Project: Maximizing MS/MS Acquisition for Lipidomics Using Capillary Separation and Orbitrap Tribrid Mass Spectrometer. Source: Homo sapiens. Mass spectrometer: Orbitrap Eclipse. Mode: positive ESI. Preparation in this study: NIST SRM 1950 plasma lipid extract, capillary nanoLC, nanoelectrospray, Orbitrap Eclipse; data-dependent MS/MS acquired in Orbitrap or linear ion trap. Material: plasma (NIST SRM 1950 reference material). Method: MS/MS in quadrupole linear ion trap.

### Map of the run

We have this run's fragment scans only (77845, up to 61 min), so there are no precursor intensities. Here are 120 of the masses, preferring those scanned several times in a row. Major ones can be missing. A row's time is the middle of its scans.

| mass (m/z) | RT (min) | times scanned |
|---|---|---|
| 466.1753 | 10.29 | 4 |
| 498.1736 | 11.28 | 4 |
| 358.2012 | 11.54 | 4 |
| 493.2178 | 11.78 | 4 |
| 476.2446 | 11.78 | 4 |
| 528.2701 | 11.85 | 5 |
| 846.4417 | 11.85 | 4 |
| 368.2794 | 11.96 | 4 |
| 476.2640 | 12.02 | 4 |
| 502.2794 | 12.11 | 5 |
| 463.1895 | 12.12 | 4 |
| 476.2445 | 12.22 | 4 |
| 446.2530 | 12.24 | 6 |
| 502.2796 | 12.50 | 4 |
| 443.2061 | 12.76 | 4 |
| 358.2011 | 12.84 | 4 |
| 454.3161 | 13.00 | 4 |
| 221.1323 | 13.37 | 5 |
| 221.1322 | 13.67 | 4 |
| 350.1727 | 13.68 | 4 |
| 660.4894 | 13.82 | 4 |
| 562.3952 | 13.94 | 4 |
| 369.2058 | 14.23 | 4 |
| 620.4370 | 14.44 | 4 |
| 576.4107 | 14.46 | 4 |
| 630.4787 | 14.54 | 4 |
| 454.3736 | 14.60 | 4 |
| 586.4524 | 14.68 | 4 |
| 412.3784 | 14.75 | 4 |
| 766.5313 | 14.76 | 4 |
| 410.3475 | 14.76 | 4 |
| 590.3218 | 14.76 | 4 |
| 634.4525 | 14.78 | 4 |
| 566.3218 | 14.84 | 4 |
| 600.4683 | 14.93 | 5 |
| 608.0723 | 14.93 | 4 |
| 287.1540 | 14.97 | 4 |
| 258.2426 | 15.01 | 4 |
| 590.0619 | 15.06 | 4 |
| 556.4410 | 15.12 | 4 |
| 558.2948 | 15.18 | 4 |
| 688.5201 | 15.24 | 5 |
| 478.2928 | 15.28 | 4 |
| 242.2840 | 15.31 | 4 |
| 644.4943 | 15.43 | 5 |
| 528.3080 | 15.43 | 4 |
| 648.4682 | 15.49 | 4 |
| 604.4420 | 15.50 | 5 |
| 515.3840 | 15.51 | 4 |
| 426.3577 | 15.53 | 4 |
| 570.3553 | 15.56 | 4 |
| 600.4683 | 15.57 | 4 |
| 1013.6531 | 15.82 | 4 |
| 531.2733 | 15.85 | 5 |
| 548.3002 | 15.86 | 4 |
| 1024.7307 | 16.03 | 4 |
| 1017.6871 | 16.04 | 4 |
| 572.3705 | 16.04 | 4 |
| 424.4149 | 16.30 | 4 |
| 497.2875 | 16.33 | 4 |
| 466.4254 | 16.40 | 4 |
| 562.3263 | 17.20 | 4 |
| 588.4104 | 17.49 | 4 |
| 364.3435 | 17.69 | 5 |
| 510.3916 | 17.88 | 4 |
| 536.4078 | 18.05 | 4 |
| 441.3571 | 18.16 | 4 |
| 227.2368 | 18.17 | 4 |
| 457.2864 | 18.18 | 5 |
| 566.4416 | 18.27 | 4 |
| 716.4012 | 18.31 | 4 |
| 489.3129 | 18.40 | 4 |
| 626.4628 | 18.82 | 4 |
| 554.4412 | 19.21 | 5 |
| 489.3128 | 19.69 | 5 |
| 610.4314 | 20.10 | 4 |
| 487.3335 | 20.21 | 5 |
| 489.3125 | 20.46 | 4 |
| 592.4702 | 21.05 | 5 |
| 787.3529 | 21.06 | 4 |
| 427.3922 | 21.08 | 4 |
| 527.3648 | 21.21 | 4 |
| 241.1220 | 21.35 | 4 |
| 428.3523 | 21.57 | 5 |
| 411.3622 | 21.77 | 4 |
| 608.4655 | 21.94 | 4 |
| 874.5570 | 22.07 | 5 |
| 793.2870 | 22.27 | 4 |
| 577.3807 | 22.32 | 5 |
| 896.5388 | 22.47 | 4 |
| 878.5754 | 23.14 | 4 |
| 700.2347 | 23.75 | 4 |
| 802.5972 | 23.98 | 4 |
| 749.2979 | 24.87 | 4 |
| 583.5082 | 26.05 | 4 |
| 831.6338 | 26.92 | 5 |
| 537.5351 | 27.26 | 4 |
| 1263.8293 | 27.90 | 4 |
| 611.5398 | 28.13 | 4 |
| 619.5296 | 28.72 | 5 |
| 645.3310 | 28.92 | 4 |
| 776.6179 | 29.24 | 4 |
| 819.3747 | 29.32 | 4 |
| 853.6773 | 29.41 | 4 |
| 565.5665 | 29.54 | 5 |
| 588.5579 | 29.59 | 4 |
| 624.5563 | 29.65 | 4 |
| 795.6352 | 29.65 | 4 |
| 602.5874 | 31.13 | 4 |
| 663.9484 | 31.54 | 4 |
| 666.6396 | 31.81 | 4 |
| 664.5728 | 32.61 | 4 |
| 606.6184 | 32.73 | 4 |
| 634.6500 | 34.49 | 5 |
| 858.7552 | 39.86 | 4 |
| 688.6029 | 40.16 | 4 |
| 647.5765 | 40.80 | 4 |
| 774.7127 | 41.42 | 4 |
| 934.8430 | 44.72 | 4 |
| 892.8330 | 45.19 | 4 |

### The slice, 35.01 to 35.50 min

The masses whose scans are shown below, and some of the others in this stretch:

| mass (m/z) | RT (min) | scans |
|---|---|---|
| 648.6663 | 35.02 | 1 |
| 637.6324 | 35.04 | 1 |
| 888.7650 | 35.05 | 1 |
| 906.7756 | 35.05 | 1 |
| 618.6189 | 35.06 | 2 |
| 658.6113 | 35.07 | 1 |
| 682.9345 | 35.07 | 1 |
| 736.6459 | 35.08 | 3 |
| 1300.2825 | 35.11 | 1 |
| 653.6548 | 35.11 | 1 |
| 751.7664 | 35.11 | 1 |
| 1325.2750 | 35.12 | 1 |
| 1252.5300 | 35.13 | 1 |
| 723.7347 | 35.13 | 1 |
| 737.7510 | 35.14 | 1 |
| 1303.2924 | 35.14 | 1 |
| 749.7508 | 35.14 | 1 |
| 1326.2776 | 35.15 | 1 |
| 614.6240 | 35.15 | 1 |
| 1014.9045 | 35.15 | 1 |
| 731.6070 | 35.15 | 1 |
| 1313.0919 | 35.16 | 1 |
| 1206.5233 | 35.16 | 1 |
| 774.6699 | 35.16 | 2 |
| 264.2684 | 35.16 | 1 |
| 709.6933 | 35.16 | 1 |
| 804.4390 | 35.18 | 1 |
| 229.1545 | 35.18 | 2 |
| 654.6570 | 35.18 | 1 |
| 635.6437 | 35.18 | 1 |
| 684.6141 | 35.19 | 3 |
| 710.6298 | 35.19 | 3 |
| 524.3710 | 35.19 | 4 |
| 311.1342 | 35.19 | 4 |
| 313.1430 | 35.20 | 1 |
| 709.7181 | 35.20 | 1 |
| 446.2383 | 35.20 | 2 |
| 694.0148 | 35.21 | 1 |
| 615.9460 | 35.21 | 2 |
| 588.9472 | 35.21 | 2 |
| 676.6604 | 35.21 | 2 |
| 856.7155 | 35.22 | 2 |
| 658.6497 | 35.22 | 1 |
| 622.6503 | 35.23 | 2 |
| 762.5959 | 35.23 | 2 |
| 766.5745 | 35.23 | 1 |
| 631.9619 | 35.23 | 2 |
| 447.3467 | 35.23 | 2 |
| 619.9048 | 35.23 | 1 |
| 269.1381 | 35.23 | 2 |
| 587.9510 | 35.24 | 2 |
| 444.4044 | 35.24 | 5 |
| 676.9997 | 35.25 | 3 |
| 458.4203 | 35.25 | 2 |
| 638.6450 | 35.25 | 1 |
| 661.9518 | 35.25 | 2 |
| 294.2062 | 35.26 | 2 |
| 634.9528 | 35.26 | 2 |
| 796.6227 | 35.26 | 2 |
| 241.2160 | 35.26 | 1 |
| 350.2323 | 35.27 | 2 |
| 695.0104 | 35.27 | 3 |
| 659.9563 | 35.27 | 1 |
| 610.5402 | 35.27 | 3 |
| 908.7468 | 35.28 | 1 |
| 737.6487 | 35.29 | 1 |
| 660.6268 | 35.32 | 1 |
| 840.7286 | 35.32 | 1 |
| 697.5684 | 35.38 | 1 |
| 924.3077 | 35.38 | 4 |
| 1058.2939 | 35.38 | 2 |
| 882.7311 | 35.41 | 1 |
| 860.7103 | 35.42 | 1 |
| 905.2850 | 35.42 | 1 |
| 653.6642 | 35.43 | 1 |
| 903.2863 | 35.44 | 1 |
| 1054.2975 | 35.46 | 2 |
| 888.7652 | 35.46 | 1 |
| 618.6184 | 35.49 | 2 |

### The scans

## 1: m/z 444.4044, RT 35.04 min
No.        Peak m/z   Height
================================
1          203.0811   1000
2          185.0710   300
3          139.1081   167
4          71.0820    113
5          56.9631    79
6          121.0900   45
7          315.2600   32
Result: Ion formula C26H54NO4+; adduct and structure open. This scan alone may not settle the call. Some main peaks are unassigned, so the spectrum may be mixed.

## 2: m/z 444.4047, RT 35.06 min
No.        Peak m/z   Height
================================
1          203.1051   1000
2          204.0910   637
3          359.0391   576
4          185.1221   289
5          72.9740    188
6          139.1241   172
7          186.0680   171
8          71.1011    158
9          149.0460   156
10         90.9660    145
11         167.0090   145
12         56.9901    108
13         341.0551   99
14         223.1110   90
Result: Tentative composition C26H54NO4+. Some main peaks are unassigned, so the spectrum may be mixed.

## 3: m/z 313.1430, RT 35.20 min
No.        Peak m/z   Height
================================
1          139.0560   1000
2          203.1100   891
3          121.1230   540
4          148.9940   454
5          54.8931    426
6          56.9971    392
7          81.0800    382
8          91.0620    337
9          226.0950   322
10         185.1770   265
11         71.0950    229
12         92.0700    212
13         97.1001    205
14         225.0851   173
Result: Formula: undetermined. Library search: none.

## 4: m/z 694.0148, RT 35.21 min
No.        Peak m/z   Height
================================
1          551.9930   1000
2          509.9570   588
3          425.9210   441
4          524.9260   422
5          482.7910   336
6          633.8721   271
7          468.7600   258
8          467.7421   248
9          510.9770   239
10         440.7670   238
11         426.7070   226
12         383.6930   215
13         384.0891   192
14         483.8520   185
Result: Reads as inorganic or metal-containing ion. Estimated probability 0.65.

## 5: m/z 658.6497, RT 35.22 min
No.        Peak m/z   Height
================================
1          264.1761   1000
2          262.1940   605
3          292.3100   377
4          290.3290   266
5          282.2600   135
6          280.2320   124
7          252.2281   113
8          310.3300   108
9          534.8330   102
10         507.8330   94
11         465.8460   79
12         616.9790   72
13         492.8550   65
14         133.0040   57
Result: Tentative composition C44H84NO2+. This ion alone may not settle the call.

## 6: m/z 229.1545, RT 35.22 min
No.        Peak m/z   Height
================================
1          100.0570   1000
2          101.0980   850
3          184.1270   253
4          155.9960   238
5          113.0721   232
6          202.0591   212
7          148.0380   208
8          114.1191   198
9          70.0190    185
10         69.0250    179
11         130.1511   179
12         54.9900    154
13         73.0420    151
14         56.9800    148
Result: Tentative composition C11H21N2O3+. This scan alone may not settle the call. Some main peaks are unassigned, so the spectrum may be mixed.

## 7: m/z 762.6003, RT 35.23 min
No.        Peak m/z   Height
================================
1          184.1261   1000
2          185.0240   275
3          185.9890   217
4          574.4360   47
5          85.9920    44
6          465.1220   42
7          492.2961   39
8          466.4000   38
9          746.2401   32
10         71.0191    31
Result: Tentative composition C42H85NO8P+.

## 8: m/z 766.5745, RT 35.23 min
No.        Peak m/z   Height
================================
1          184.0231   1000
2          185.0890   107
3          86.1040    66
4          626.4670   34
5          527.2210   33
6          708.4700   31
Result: Tentative composition C44H81NO7P+.

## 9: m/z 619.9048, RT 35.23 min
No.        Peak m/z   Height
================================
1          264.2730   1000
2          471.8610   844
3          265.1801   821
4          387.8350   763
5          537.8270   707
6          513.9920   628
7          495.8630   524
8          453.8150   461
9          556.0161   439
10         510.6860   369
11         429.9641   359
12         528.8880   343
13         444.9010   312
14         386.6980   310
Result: Reads as inorganic or metal-containing ion. Estimated probability 0.65.

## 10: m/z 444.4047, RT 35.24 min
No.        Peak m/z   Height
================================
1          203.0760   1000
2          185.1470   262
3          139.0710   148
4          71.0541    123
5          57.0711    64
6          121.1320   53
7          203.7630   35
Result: Tentative composition C26H54NO4+. This scan alone may not settle the call. Some main peaks are unassigned, so the spectrum may be mixed.

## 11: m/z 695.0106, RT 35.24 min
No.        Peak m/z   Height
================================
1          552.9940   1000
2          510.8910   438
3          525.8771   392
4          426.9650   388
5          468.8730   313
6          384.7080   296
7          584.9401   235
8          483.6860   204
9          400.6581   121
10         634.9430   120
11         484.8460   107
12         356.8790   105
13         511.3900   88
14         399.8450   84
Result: Reads as inorganic or metal-containing ion. Estimated probability 0.65.

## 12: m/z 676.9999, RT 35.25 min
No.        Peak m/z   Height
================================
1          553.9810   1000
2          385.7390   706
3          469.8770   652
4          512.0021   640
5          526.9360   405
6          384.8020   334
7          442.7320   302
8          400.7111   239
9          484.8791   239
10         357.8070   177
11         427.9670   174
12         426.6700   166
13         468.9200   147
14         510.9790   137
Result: Reads as inorganic or metal-containing ion. Estimated probability 0.65.

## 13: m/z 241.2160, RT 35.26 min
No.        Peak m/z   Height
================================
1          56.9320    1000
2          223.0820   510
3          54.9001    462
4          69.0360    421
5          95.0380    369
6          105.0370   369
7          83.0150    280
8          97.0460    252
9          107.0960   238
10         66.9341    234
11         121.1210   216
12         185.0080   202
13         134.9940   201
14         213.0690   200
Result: Formula: undetermined. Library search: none.

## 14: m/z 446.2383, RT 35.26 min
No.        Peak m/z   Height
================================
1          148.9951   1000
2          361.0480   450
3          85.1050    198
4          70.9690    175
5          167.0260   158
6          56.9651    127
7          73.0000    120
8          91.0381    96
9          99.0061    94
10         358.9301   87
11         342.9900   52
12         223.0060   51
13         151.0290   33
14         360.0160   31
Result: Tentative composition C21H36NO9+. Some main peaks are unassigned, so the spectrum may be mixed.

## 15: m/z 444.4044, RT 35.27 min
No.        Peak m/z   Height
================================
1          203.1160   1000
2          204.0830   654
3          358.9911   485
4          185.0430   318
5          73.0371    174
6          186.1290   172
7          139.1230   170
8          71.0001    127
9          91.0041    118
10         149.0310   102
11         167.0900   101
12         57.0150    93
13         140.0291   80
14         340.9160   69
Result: Tentative composition C26H54NO4+. This scan alone may not settle the call. Some main peaks are unassigned, so the spectrum may be mixed.

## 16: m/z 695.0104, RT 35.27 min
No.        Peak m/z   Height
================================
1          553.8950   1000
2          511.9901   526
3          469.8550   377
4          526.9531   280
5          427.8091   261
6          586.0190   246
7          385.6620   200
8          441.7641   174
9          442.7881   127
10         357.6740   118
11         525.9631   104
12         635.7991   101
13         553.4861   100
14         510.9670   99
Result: Reads as inorganic or metal-containing ion. Estimated probability 0.65.

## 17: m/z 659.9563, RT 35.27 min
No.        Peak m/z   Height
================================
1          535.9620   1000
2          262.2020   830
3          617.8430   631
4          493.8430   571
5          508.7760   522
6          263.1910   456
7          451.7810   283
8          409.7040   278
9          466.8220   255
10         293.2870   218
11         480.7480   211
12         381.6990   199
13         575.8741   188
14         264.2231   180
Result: Reads as inorganic or metal-containing ion. Estimated probability 0.65.

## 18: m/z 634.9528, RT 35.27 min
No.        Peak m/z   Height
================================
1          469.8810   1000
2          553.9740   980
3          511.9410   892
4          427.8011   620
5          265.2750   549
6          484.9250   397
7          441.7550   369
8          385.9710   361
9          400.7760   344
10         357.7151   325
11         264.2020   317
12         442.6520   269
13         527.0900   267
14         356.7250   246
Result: Reads as inorganic or metal-containing ion. Estimated probability 0.65.

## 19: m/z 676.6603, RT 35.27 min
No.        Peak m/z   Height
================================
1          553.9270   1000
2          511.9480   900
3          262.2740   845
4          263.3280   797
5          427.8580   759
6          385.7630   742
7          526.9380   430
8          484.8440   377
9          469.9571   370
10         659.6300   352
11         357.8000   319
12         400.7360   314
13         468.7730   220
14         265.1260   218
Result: Tentative composition C44H86NO3+. This scan alone may not settle the call. Some main peaks are unassigned, so the spectrum may be mixed.

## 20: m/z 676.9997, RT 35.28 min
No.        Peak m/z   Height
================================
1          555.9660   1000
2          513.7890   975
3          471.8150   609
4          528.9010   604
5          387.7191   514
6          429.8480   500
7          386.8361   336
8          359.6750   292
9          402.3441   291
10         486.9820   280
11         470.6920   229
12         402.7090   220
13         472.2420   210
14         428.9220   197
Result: Reads as inorganic or metal-containing ion. Estimated probability 0.65.

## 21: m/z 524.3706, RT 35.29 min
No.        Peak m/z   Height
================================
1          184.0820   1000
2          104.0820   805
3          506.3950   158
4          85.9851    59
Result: Ion formula C26H55NO7P+; adduct and structure open. This scan alone may not settle the call.

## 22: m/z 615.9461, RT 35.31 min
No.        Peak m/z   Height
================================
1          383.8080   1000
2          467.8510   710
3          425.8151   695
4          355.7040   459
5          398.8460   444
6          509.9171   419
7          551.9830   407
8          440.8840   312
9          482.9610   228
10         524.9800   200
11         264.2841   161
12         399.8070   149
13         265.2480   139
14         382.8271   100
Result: Reads as inorganic or metal-containing ion. Estimated probability 0.65.

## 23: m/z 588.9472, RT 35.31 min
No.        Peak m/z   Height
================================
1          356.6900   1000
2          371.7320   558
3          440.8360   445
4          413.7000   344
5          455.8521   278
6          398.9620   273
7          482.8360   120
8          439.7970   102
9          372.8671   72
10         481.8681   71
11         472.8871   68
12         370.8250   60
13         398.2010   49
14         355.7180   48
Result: Reads as inorganic or metal-containing ion. Estimated probability 0.65.

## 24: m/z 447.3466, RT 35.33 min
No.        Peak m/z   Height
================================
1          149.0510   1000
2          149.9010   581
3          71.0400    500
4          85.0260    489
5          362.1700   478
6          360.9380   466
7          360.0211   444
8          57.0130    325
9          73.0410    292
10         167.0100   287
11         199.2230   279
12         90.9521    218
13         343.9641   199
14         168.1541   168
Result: Tentative composition C28H47O4+. Some main peaks are unassigned, so the spectrum may be mixed.

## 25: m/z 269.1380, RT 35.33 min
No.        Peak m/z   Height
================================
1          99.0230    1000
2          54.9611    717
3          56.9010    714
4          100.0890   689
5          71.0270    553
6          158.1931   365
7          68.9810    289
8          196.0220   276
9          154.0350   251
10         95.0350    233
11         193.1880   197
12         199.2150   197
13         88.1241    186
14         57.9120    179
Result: Formula: undetermined. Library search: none.

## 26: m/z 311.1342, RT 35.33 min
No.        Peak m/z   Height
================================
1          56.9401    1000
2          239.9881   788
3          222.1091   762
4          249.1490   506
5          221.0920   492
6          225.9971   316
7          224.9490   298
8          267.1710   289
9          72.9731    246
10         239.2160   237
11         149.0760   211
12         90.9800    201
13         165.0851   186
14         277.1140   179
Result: Reads as siloxane background ion. This scan alone may not settle the call. Estimated probability 0.93.

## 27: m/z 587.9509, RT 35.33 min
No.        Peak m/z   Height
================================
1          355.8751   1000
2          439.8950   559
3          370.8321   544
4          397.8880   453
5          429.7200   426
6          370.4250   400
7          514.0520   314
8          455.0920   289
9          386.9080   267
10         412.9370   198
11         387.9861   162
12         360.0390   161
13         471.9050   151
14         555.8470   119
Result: Reads as inorganic or metal-containing ion. Estimated probability 0.65.

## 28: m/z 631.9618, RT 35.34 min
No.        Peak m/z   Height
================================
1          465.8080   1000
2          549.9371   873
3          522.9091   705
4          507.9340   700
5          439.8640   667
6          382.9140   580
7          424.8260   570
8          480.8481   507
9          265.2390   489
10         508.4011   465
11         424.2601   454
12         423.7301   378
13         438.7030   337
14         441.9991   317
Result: Reads as inorganic or metal-containing ion. Estimated probability 0.65.

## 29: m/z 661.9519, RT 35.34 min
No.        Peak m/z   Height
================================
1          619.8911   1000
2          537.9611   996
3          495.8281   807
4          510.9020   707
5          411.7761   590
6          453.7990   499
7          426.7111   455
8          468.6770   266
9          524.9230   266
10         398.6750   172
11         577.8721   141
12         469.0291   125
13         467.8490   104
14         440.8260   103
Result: Reads as inorganic or metal-containing ion. Estimated probability 0.65.

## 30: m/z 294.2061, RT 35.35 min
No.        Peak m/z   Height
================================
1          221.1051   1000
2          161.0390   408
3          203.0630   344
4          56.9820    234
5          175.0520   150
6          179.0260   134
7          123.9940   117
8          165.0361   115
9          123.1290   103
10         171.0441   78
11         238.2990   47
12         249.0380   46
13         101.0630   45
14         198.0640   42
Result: Tentative composition C17H28NO3+.

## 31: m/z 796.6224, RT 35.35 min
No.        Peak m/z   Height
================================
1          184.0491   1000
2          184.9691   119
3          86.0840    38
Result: Tentatively the lipid PC 38:2 (C46H88NO8P, [M+H-H2O]+). Estimated probability 0.55.

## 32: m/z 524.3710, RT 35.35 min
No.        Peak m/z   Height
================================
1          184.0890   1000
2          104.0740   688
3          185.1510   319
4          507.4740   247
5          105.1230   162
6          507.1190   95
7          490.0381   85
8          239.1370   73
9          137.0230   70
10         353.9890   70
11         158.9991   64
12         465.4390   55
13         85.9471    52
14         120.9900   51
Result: Ion formula C26H55NO7P+; adduct and structure open. Estimated probability 0.93.
Peak formulas, by exact mass:
- 137.0230 C7H5O3+

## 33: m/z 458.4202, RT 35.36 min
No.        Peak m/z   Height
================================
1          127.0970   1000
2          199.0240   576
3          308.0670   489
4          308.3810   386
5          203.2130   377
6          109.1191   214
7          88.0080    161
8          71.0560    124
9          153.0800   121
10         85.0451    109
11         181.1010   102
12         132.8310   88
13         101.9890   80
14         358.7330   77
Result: Tentative composition C27H56NO4+. This scan alone may not settle the call. Some main peaks are unassigned, so the spectrum may be mixed.

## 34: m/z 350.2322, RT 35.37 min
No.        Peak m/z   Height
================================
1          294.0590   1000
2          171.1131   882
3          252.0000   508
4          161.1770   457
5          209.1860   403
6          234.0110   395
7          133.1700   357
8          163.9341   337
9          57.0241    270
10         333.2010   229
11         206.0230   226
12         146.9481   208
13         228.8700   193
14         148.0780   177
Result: Tentative composition C20H32NO4+. Some main peaks are unassigned, so the spectrum may be mixed.

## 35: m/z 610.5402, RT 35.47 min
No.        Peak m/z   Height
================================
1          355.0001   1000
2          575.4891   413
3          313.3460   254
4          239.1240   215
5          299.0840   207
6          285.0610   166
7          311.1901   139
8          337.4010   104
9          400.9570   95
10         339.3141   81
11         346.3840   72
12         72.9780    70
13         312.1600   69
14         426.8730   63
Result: Tentative composition C37H72NO5+. This scan alone may not settle the call.

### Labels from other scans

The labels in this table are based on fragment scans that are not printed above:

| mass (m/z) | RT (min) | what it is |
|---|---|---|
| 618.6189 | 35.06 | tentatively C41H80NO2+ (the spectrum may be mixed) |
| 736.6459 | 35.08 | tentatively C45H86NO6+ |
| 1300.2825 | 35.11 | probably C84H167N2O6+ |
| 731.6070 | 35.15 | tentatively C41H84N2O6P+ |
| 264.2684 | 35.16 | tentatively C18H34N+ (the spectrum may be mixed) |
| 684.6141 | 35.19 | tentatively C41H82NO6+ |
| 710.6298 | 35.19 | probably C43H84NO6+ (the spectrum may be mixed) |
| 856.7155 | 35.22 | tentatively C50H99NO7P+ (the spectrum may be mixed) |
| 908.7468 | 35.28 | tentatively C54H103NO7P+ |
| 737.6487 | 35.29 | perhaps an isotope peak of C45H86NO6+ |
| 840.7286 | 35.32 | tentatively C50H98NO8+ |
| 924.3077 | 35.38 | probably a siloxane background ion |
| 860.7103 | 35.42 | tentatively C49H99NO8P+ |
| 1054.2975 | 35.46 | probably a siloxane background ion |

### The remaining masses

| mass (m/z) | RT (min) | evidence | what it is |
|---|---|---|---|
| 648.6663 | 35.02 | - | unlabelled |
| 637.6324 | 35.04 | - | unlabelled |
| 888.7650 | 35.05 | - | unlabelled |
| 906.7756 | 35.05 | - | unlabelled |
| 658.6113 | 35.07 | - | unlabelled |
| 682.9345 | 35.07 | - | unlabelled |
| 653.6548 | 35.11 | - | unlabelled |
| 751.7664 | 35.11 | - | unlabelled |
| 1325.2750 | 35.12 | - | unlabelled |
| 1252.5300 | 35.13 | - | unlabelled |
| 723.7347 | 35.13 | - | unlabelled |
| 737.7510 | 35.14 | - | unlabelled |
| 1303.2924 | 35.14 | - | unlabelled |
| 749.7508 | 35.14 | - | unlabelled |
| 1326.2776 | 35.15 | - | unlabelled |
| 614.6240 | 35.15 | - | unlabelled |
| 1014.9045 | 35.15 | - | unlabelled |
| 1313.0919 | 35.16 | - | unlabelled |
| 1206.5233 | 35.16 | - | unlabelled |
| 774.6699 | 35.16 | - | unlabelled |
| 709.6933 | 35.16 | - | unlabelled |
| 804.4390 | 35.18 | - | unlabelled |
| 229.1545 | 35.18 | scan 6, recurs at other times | tentatively C11H21N2O3+ (the spectrum may be mixed) (perhaps background, or a peak's tail) |
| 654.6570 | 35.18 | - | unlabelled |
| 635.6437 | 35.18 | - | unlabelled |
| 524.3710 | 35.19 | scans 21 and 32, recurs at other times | probably C26H55NO7P+ (perhaps background, or a peak's tail) |
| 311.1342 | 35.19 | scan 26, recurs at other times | probably a siloxane background ion (perhaps background, or a peak's tail) |
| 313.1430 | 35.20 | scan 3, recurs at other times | unlabelled (perhaps background, or a peak's tail) |
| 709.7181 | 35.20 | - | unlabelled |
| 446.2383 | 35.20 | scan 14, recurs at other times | tentatively C21H36NO9+ (the spectrum may be mixed) (perhaps background, or a peak's tail) |
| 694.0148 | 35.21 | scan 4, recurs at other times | probably an inorganic or metal-containing ion (perhaps background, or a peak's tail) |
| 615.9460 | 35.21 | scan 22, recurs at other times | probably an inorganic or metal-containing ion (perhaps background, or a peak's tail) |
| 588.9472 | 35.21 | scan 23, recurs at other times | probably an inorganic or metal-containing ion (perhaps background, or a peak's tail) |
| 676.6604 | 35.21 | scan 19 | tentatively C44H86NO3+ (the spectrum may be mixed) |
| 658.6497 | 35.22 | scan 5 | tentatively C44H84NO2+ |
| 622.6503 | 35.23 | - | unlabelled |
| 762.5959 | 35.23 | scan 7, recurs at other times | tentatively C42H85NO8P+ (perhaps background, or a peak's tail) |
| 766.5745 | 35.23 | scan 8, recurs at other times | tentatively C44H81NO7P+ (perhaps background, or a peak's tail) |
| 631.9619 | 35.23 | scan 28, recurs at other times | probably an inorganic or metal-containing ion (perhaps background, or a peak's tail) |
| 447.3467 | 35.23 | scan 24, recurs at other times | tentatively C28H47O4+ (the spectrum may be mixed) (perhaps background, or a peak's tail) |
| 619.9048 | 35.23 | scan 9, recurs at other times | probably an inorganic or metal-containing ion (perhaps background, or a peak's tail) |
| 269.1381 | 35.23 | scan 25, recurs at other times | unlabelled (perhaps background, or a peak's tail) |
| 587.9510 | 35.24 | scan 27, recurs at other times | probably an inorganic or metal-containing ion (perhaps background, or a peak's tail) |
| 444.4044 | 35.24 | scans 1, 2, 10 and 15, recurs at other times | probably C26H54NO4+ (the spectrum may be mixed) (perhaps background, or a peak's tail) |
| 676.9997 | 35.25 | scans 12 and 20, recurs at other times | probably an inorganic or metal-containing ion (perhaps background, or a peak's tail) |
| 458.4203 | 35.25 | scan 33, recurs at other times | tentatively C27H56NO4+ (the spectrum may be mixed) (perhaps background, or a peak's tail) |
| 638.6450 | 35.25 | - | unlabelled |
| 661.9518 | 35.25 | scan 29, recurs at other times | probably an inorganic or metal-containing ion (perhaps background, or a peak's tail) |
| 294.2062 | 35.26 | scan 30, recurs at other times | tentatively C17H28NO3+ (perhaps background, or a peak's tail) |
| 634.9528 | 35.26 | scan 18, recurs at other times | probably an inorganic or metal-containing ion (perhaps background, or a peak's tail) |
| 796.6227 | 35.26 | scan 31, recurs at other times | tentatively PC 38:2, C46H88NO8P [M+H-H2O]+ (perhaps background, or a peak's tail) |
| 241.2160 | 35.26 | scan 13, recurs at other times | unlabelled (perhaps background, or a peak's tail) |
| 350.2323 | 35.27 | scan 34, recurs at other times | tentatively C20H32NO4+ (the spectrum may be mixed) (perhaps background, or a peak's tail) |
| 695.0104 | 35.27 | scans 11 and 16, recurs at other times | probably an inorganic or metal-containing ion (perhaps background, or a peak's tail) |
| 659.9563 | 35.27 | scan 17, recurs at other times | probably an inorganic or metal-containing ion (perhaps background, or a peak's tail) |
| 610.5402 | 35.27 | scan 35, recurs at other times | tentatively C37H72NO5+ (perhaps background, or a peak's tail) |
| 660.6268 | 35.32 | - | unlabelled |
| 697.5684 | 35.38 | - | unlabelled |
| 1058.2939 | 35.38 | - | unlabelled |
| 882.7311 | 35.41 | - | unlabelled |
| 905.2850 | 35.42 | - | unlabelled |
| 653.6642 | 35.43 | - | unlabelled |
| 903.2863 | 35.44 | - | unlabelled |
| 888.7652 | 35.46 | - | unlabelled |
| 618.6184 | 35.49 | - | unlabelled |